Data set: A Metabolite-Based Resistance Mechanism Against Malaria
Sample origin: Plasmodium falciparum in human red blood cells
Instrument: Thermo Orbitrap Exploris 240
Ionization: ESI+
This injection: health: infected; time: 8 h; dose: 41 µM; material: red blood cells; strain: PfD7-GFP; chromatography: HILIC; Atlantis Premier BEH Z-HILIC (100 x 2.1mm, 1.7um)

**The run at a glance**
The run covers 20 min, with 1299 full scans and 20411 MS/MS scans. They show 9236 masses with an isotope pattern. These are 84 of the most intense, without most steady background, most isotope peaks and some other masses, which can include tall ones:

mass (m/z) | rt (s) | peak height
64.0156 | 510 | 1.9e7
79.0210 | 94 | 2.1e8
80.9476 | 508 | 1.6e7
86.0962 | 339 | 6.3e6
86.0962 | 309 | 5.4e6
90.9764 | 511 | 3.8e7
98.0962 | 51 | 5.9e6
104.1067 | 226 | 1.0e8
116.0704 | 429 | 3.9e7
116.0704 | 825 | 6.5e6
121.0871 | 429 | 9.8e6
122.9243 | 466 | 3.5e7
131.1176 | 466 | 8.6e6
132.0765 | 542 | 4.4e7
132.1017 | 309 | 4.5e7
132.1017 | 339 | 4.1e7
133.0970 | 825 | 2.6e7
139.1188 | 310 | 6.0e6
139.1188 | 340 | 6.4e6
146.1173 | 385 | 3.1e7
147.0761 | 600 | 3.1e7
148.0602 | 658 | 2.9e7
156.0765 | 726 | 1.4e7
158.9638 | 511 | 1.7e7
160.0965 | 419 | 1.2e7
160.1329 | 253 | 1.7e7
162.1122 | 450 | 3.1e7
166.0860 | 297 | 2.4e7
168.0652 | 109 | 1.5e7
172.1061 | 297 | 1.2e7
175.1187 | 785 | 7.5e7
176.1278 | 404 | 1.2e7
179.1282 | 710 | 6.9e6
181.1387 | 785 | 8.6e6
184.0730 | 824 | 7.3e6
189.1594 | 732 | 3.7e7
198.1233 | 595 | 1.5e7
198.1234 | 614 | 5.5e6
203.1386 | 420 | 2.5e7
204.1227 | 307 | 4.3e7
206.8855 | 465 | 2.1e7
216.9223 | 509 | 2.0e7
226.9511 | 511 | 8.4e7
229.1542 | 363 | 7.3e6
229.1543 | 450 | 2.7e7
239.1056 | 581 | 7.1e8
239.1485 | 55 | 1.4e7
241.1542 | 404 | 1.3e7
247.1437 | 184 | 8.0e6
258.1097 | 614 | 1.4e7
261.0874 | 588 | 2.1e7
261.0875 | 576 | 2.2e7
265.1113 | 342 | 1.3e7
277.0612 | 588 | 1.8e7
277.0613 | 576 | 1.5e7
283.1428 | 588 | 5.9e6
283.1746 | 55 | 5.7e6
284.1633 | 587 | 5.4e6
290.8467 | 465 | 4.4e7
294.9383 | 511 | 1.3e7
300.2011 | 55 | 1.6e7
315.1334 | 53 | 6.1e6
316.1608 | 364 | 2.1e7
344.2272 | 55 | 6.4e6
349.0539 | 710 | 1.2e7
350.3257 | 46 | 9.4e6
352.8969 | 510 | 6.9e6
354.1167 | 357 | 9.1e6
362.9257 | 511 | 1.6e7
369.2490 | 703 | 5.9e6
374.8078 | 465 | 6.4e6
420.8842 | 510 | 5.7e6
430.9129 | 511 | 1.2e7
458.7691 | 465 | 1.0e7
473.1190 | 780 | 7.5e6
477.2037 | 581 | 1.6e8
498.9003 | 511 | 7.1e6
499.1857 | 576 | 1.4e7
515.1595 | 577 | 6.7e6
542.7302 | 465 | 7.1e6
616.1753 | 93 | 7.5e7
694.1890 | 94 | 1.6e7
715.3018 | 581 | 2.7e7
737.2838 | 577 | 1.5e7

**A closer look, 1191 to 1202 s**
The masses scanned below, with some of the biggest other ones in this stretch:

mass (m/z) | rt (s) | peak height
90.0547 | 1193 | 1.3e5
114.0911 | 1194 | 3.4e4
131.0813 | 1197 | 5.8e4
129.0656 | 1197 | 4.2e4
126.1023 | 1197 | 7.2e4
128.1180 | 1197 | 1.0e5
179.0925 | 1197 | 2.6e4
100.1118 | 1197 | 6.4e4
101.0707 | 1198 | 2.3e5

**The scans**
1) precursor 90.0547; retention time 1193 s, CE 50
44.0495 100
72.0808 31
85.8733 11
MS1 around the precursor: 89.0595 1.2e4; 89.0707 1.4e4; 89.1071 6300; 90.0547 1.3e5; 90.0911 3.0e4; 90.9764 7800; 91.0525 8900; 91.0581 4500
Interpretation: Composition C3H8NO2+; not identified further.
Assigned peaks:
44.0495: C2H6N+ (CH2O2 lost)
Ranked candidates for C3H7NO2 [M+H]+:
Alanine, CC(N)C(=O)O (0.14)
Sarcosine, CNCC(=O)O (0.03)
not listed (0.83)

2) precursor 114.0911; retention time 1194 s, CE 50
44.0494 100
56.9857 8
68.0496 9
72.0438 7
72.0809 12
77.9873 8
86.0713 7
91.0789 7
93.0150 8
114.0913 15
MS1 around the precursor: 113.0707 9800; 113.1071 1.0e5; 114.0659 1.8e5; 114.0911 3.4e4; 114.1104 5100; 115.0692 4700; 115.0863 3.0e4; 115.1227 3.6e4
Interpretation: Composition C6H12NO+; not identified further.
Assigned peaks:
114.0913: C6H12NO+ precursor
72.0809: C4H10N+ (C2H2O lost)
72.0438: C3H6NO+ (C3H6 lost)
68.0496: C4H6N+ (C2H6O lost)
44.0494: C2H6N+ (C4H6O lost)

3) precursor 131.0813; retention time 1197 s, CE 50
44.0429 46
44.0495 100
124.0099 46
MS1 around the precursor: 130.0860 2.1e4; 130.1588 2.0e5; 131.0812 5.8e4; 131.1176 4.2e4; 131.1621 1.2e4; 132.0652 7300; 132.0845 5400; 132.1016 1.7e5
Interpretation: Composition C5H11N2O2+; not identified further.
Assigned peaks:
44.0495: C2H6N+ (C3H5NO2 lost)

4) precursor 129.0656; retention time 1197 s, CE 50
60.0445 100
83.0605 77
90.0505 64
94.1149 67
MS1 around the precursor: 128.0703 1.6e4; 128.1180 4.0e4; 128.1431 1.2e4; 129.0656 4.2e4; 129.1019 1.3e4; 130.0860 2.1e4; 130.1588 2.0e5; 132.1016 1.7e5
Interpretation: Composition C5H9N2O2+; not identified further.
Assigned peaks:
83.0605: C4H7N2+ (CH2O2 lost)
60.0445: C2H6NO+ (C3H3NO lost)
Ranked candidates for C5H8N2O2 [M+H]+:
2-(2-cyanoethylamino)acetic acid, N#CCCNCC(=O)O (0.15)
not listed (0.85)

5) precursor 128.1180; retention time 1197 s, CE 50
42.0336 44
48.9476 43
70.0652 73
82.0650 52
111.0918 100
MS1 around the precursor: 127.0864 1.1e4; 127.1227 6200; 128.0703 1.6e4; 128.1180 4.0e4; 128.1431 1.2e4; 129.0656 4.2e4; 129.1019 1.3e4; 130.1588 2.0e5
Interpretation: Ion C6H14N3+, likely [M+H]+ of C6H13N3; structure open.
Assigned peaks:
111.0918: C6H11N2+ (NH3 lost)
82.0650: C5H8N+ (CH6N2 lost)
70.0652: C4H8N+ (C2H6N2 lost)
42.0336: C2H4N+ (C4H10N2 lost)
Ranked candidates for C6H13N3 [M+H]+:
NCCN1C=CNCC1 (in silico) (0.13)
not listed (0.87)

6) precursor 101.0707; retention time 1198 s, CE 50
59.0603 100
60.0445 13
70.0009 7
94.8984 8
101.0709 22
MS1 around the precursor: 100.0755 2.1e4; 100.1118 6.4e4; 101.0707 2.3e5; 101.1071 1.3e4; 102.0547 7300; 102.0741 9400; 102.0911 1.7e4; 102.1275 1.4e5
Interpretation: Composition C4H9N2O+; not identified further.
Assigned peaks:
101.0709: C4H9N2O+ precursor
60.0445: C2H6NO+ (C2H3N lost)
59.0603: C2H7N2+ (C2H2O lost)

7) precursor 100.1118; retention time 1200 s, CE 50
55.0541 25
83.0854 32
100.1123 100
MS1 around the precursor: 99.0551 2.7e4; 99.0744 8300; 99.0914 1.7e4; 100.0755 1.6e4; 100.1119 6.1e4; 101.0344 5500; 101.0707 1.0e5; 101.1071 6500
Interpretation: Composition C6H14N+; not identified further.
Assigned peaks:
100.1123: C6H14N+ precursor
83.0854: C6H11+ (NH3 lost)
55.0541: C4H7+ (C2H7N lost)

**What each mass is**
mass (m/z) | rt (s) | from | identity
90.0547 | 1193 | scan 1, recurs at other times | C3H8NO2+ (perhaps background, or a peak's tail)
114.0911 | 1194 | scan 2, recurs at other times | C6H12NO+ (perhaps background, or a peak's tail)
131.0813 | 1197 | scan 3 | C5H11N2O2+
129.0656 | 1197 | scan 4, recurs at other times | C5H9N2O2+ (perhaps background, or a peak's tail)
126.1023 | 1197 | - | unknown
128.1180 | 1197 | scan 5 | probably C6H13N3 [M+H]+
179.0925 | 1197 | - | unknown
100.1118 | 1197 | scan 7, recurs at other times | C6H14N+ (perhaps background, or a peak's tail)
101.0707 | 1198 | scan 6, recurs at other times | C4H9N2O+ (perhaps background, or a peak's tail)